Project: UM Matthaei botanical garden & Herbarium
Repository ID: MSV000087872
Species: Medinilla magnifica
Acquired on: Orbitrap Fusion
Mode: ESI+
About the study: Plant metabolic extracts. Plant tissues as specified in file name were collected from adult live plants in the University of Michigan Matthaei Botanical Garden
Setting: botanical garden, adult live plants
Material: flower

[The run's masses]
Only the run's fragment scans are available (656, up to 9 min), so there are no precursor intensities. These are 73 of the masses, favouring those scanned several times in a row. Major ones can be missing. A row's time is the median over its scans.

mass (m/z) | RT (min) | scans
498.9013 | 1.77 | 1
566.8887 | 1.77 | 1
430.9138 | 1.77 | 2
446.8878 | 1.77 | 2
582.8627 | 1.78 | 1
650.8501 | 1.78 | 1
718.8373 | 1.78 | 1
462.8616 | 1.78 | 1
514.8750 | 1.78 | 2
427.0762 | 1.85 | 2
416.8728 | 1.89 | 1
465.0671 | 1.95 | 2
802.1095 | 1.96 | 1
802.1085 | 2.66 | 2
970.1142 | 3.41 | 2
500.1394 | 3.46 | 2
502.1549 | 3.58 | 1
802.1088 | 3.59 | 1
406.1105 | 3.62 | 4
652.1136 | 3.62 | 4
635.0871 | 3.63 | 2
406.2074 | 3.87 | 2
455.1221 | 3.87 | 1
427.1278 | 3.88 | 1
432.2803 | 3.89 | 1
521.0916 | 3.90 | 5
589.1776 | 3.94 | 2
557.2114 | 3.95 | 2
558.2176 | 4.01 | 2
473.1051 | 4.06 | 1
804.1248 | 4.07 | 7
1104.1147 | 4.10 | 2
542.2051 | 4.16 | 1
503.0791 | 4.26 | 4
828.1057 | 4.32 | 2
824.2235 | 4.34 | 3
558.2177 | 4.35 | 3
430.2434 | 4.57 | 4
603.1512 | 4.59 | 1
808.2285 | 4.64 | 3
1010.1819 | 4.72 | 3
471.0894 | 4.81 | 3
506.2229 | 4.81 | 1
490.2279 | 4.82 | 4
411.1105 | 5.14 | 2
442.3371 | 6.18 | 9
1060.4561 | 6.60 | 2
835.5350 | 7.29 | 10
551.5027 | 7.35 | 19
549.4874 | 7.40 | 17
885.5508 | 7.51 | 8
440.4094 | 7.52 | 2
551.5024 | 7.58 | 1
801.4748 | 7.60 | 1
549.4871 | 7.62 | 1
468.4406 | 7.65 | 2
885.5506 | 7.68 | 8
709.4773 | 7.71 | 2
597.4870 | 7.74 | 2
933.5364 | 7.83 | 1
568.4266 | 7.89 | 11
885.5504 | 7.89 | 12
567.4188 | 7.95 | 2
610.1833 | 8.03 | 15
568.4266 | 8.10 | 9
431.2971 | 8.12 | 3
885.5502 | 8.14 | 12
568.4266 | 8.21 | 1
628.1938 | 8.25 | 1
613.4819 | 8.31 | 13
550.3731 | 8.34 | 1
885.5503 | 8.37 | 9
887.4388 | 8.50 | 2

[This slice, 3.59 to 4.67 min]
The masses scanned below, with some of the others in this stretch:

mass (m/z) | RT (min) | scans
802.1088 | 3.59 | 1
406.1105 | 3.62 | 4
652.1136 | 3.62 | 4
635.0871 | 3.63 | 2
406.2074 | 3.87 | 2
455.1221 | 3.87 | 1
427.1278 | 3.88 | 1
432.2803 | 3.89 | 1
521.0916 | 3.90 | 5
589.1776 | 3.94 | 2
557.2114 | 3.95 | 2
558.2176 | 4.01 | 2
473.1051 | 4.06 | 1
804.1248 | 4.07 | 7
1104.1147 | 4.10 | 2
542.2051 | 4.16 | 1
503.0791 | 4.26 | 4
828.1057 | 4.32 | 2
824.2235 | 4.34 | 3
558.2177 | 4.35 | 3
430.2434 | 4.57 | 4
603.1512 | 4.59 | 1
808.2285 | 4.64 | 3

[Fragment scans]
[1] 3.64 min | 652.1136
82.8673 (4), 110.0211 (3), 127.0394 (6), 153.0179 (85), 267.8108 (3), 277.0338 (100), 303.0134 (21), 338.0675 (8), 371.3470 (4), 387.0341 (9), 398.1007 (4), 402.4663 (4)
C27H26NO18+; most likely C27H22O18 as [M+NH4]+. No structure assigned. Likely class: Tannins.
Assigned peaks:
387.0341: C18H11O10+
338.0675: C18H12NO6+
277.0338: C13H9O7+
153.0179: C7H5O4+
127.0394: C6H7O3+
Ranked candidates for C27H22O18 [M+NH4]+:
10% Strictinin, O=C(OC1OC2COC(=O)c3cc(O)c(O)c(O)c3-c3c(cc(O)c(O)c3O)C(=O)OC2C(O)C1O)c1cc(O)c(O)c(O)c1
5% sanguiin h4, O=C(OC1OC(CO)C(O)C2OC(=O)c3cc(O)c(O)c(O)c3-c3c(cc(O)c(O)c3O)C(=O)OC12)c1cc(O)c(O)c(O)c1
4% O=C(OC1C(O)OC2COC(=O)c3cc(O)c(O)c(O)c3-c3c(cc(O)c(O)c3O)C(=O)OC2C1O)c1cc(O)c(O)c(O)c1
4% Hippomannin A, O=CC(OC(=O)c1cc(O)c(O)c(O)c1)C(O)C1OC(=O)c2cc(O)c(O)c(O)c2-c2c(cc(O)c(O)c2O)C(=O)OCC1O
77% none of these

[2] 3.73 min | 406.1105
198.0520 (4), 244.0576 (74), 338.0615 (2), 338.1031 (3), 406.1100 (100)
Best ion formula, uncertain: C17H21NNaO9+. This ion alone may not settle the call.
Assigned peaks:
406.1100: precursor
244.0576: C11H11NNaO4+
198.0520: C10H9NNaO2+

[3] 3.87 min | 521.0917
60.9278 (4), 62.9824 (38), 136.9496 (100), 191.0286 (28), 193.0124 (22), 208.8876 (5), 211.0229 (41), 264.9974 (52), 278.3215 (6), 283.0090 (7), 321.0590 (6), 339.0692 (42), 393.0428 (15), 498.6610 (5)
Composition C23H21O14+; not identified further. A better scan would help confirm this.

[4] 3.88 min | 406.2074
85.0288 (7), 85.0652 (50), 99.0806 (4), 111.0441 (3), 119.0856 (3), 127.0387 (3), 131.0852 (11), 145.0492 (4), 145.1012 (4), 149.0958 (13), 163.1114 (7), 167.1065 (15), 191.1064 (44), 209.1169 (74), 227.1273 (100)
[M+NH4]+ of 12:4+3O fatty acyl hexoside (C18H28O9); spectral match. O=C(O)CC1CCC(=O)C1CC=CCCOC1OC(CO)C(O)C(O)C1O Stereochemistry is not determined. Class: Lipids and lipid-like molecules > Fatty Acyls.
Assigned peaks:
227.1273: C12H19O4+
209.1169: C12H17O3+
191.1064: C12H15O2+
167.1065: C10H15O2+
163.1114: C11H15O+
149.0958: C10H13O+
145.1012: C11H13+
145.0492: C6H9O4+
131.0852: C10H11+
127.0387: C6H7O3+
111.0441: C6H7O2+
99.0806: C6H11O+
85.0652: C5H9O+
85.0288: C4H5O2+

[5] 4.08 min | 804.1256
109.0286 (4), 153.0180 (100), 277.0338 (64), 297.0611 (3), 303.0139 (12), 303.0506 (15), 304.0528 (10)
[M+NH4]+ of C34H26O22; a weak lead is O=C(OC1OC2COC(=O)c3cc(O)c(O)c(O)c3-c3c(cc(O)c(O)c3O)C(=O)OC(C2O)C1OC(=O)c1cc(O)c(O)c(O)c1)c1cc(O)c(O)c(O)c1 or something close to it. Likely class: Tannins.
Assigned peaks:
303.0506: C15H11O7+
277.0338: C13H9O7+
153.0180: C7H5O4+

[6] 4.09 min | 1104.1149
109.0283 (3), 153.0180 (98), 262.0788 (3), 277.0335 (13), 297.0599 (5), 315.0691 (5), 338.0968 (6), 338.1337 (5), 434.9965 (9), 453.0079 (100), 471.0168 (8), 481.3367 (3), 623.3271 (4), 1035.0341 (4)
[M+NH4]+ of C48H30O30; a weak lead is O=C(OC1C(OC(=O)c2cc(O)c(O)c(O)c2Oc2cc3c(=O)oc4c(O)c(O)cc5c(=O)oc(c2O)c3c45)C(O)OC2COC(=O)c3cc(O)c(O)c(O)c3-c3c(cc(O)c(O)c3O)C(=O)OC21)c1cc(O)c(O)c(O)c1 or something close to it. Likely class: Tannins.
Assigned peaks:
297.0599: C13H13O8+
277.0335: C13H9O7+
153.0180: C7H5O4+

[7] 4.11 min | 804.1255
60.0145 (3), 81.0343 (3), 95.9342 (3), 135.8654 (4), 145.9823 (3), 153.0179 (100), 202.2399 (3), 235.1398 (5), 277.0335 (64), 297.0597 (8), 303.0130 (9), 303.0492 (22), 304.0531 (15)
[M+NH4]+ of C34H26O22; a weak lead is O=C(OC1OC2COC(=O)c3cc(O)c(O)c(O)c3-c3c(cc(O)c(O)c3O)C(=O)OC(C2O)C1OC(=O)c1cc(O)c(O)c(O)c1)c1cc(O)c(O)c(O)c1 or something close to it. Likely class: Tannins.
Assigned peaks:
303.0492: C15H11O7+
297.0597: C13H13O8+
277.0335: C13H9O7+
153.0179: C7H5O4+

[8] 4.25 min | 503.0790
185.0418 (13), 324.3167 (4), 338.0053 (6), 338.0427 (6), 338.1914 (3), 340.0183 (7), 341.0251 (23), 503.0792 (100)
Composition C21H20NaO13+; not identified further.
Assigned peaks:
503.0792: precursor
340.0183: C15H9NaO8+•
338.0427: C18H10O7+•
185.0418: C6H10NaO5+

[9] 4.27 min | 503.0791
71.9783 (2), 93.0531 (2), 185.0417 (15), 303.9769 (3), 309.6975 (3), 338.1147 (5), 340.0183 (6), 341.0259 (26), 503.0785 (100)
[M+Na]+ of C21H20O13; a weak lead is Myricetin-3-O-galactoside, O=c1c(OC2OC(CO)C(O)C(O)C2O)c(-c2cc(O)c(O)c(O)c2)oc2cc(O)cc(O)c12 or something close to it. Likely class: Flavonoids.
Assigned peaks:
503.0785: precursor
341.0259: C15H10NaO8+
340.0183: C15H9NaO8+•
185.0417: C6H10NaO5+

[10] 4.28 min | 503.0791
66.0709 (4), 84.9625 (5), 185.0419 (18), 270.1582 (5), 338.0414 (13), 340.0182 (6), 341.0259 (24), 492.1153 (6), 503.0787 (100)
[M+Na]+ of C21H20O13; a weak lead is Myricetin-3-O-galactoside, O=c1c(OC2OC(CO)C(O)C(O)C2O)c(-c2cc(O)c(O)c(O)c2)oc2cc(O)cc(O)c12 or something close to it.
Assigned peaks:
503.0787: precursor
341.0259: C15H10NaO8+
340.0182: C15H9NaO8+•
185.0419: C6H10NaO5+
Ranked candidates for C21H20O13 [M+Na]+:
16% Myricetin-3-O-galactoside, O=c1c(OC2OC(CO)C(O)C(O)C2O)c(-c2cc(O)c(O)c(O)c2)oc2cc(O)cc(O)c12
84% none of these

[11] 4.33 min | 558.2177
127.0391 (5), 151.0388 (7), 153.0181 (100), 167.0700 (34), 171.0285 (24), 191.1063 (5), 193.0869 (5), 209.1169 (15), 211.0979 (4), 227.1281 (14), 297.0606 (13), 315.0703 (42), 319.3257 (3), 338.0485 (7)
C25H36NO13+; most likely C25H32O13 as [M+NH4]+. No structure assigned. Likely class: Fatty Acyls.
Assigned peaks:
315.0703: C13H15O9+
297.0606: C13H13O8+
227.1281: C12H19O4+
209.1169: C12H17O3+
193.0869: C11H13O3+
191.1063: C12H15O2+
171.0285: C7H7O5+
167.0700: C9H11O3+
153.0181: C7H5O4+
151.0388: C8H7O3+
127.0391: C6H7O3+
Ranked candidates for C25H32O13 [M+NH4]+:
16% O=C(O)CC1CCC(=O)C1CC=CCCOC1OC(COC(=O)c2cc(O)c(O)c(O)c2)C(O)C(O)C1O
4% CC(C=CCC1C(=O)CCC1CC(=O)O)OC1OC(COC(=O)c2cc(O)c(O)c(O)c2)C(O)C(O)C1O
80% none of these

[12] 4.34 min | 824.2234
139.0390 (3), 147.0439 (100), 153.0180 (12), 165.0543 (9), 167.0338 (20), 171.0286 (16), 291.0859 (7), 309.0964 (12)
C36H42NO21+; most likely C36H38O21 as [M+NH4]+. No structure assigned.
Assigned peaks:
309.0964: C15H17O7+
291.0859: C15H15O6+
171.0286: C7H7O5+
167.0338: C8H7O4+
165.0543: C9H9O3+
153.0180: C7H5O4+
147.0439: C9H7O2+

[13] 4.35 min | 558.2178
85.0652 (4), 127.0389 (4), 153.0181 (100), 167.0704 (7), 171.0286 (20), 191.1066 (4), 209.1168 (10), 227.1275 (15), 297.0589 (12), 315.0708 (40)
C25H36NO13+; most likely C25H32O13 as [M+NH4]+. No structure assigned. Likely class: Fatty Acyls.
Assigned peaks:
315.0708: C13H15O9+
227.1275: C12H19O4+
209.1168: C12H17O3+
171.0286: C7H7O5+
167.0704: C9H11O3+
153.0181: C7H5O4+
127.0389: C6H7O3+
85.0652: C5H9O+
Ranked candidates for C25H32O13 [M+NH4]+:
16% O=C(O)CC1CCC(=O)C1CC=CCCOC1OC(COC(=O)c2cc(O)c(O)c(O)c2)C(O)C(O)C1O
4% CC(C=CCC1C(=O)CCC1CC(=O)O)OC1OC(COC(=O)c2cc(O)c(O)c(O)c2)C(O)C(O)C1O
80% none of these

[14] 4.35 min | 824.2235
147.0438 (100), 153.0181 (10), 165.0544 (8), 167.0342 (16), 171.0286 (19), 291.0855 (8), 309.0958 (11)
C36H42NO21+; most likely C36H38O21 as [M+NH4]+. No structure assigned.
Assigned peaks:
309.0958: C15H17O7+
291.0855: C15H15O6+
171.0286: C7H7O5+
167.0342: C8H7O4+
165.0544: C9H9O3+
153.0181: C7H5O4+
147.0438: C9H7O2+

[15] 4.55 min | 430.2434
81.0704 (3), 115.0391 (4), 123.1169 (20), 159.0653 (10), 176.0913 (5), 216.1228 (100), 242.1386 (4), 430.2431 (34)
Likely COC(=O)CCC(=O)OCCN1C(C)(C)CC(OC(=O)CCC(=O)OC)CC1(C)C (C21H35NO8, [M+H]+). Likely class: Carboxylic acids and derivatives.
Assigned peaks:
430.2431: precursor
216.1228: C10H18NO4+
176.0913: C7H14NO4+
159.0653: C7H11O4+ (piece *CCOC(=O)CCC(=O)OC)
123.1169: C9H15+
115.0391: C5H7O3+ (piece *C(=O)CCC(=O)OC)
Ranked candidates for C21H35NO8 [M+H]+:
77% COC(=O)CCC(=O)OCCN1C(C)(C)CC(OC(=O)CCC(=O)OC)CC1(C)C
23% none of these

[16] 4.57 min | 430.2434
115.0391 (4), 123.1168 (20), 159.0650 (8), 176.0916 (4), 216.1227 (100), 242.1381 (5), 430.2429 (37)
Likely COC(=O)CCC(=O)OCCN1C(C)(C)CC(OC(=O)CCC(=O)OC)CC1(C)C (C21H35NO8, [M+H]+). Likely class: Carboxylic acids and derivatives.
Assigned peaks:
430.2429: precursor
242.1381: C12H20NO4+
216.1227: C10H18NO4+
159.0650: C7H11O4+ (piece *CCOC(=O)CCC(=O)OC)
123.1168: C9H15+
115.0391: C5H7O3+ (piece *C(=O)CCC(=O)OC)
Ranked candidates for C21H35NO8 [M+H]+:
77% COC(=O)CCC(=O)OCCN1C(C)(C)CC(OC(=O)CCC(=O)OC)CC1(C)C
23% none of these

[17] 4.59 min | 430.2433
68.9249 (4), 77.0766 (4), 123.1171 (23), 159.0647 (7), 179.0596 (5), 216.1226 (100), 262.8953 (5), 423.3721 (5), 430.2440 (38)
Likely COC(=O)CCC(=O)OCCN1C(C)(C)CC(OC(=O)CCC(=O)OC)CC1(C)C (C21H35NO8, [M+H]+).
Assigned peaks:
430.2440: precursor
216.1226: C10H18NO4+
159.0647: C7H11O4+ (piece *CCOC(=O)CCC(=O)OC)
123.1171: C9H15+
Ranked candidates for C21H35NO8 [M+H]+:
74% COC(=O)CCC(=O)OCCN1C(C)(C)CC(OC(=O)CCC(=O)OC)CC1(C)C
26% none of these

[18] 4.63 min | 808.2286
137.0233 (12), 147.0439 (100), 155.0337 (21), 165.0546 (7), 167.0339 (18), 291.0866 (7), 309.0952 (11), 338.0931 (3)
C36H42NO20+; most likely C36H38O20 as [M+NH4]+. No structure assigned.
Assigned peaks:
291.0866: C15H15O6+
167.0339: C8H7O4+
165.0546: C9H9O3+
155.0337: C7H7O4+
147.0439: C9H7O2+
137.0233: C7H5O3+

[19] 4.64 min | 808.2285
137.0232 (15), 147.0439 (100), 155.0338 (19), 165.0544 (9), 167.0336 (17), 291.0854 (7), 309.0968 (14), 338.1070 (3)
C36H42NO20+; most likely C36H38O20 as [M+NH4]+. No structure assigned.
Assigned peaks:
309.0968: C15H17O7+
291.0854: C15H15O6+
167.0336: C8H7O4+
165.0544: C9H9O3+
155.0338: C7H7O4+
147.0439: C9H7O2+
137.0232: C7H5O3+

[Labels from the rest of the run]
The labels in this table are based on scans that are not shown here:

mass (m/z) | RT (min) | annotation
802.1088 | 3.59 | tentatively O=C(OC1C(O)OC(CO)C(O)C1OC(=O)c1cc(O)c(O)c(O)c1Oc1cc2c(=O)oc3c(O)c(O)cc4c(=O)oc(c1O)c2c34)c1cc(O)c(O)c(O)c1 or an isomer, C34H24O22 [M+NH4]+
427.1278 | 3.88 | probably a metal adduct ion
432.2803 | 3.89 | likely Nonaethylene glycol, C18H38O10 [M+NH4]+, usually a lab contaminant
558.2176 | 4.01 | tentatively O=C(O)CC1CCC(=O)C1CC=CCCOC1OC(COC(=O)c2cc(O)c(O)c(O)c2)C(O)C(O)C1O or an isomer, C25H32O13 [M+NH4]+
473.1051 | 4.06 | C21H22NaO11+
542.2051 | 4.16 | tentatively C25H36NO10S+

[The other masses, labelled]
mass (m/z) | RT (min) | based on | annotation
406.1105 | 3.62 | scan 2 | tentatively C17H21NNaO9+
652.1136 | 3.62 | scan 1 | probably C27H22O18 [M+NH4]+
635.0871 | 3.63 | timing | probably [M+H]+ of the molecule that gives 652.1136 (C27H22O18)
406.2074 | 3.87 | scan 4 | putatively 12:4+3O fatty acyl hexoside or an isomer, C18H28O9 [M+NH4]+
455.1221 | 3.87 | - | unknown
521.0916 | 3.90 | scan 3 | probably C23H21O14+
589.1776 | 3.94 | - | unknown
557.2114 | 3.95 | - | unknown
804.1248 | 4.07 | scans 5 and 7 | tentatively O=C(OC1OC2COC(=O)c3cc(O)c(O)c(O)c3-c3c(cc(O)c(O)c3O)C(=O)OC(C2O)C1OC(=O)c1cc(O)c(O)c(O)c1)c1cc(O)c(O)c(O)c1 or an isomer, C34H26O22 [M+NH4]+
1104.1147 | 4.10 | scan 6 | tentatively O=C(OC1C(OC(=O)c2cc(O)c(O)c(O)c2Oc2cc3c(=O)oc4c(O)c(O)cc5c(=O)oc(c2O)c3c45)C(O)OC2COC(=O)c3cc(O)c(O)c(O)c3-c3c(cc(O)c(O)c3O)C(=O)OC21)c1cc(O)c(O)c(O)c1 or an isomer, C48H30O30 [M+NH4]+
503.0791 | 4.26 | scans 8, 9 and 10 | tentatively Myricetin-3-O-galactoside or an isomer, C21H20O13 [M+Na]+
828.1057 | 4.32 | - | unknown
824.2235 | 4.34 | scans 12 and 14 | probably C36H38O21 [M+NH4]+
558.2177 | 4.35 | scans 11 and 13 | probably C25H32O13 [M+NH4]+
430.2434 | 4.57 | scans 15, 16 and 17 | likely COC(=O)CCC(=O)OCCN1C(C)(C)CC(OC(=O)CCC(=O)OC)CC1(C)C, C21H35NO8 [M+H]+, usually a lab contaminant
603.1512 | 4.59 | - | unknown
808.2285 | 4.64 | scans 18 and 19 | probably C36H38O20 [M+NH4]+

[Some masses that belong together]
- At 3.62 min, 2 masses probably come from one molecule, C27H22O18: 652.1136 [M+NH4]+ and 635.0871 [M+H]+.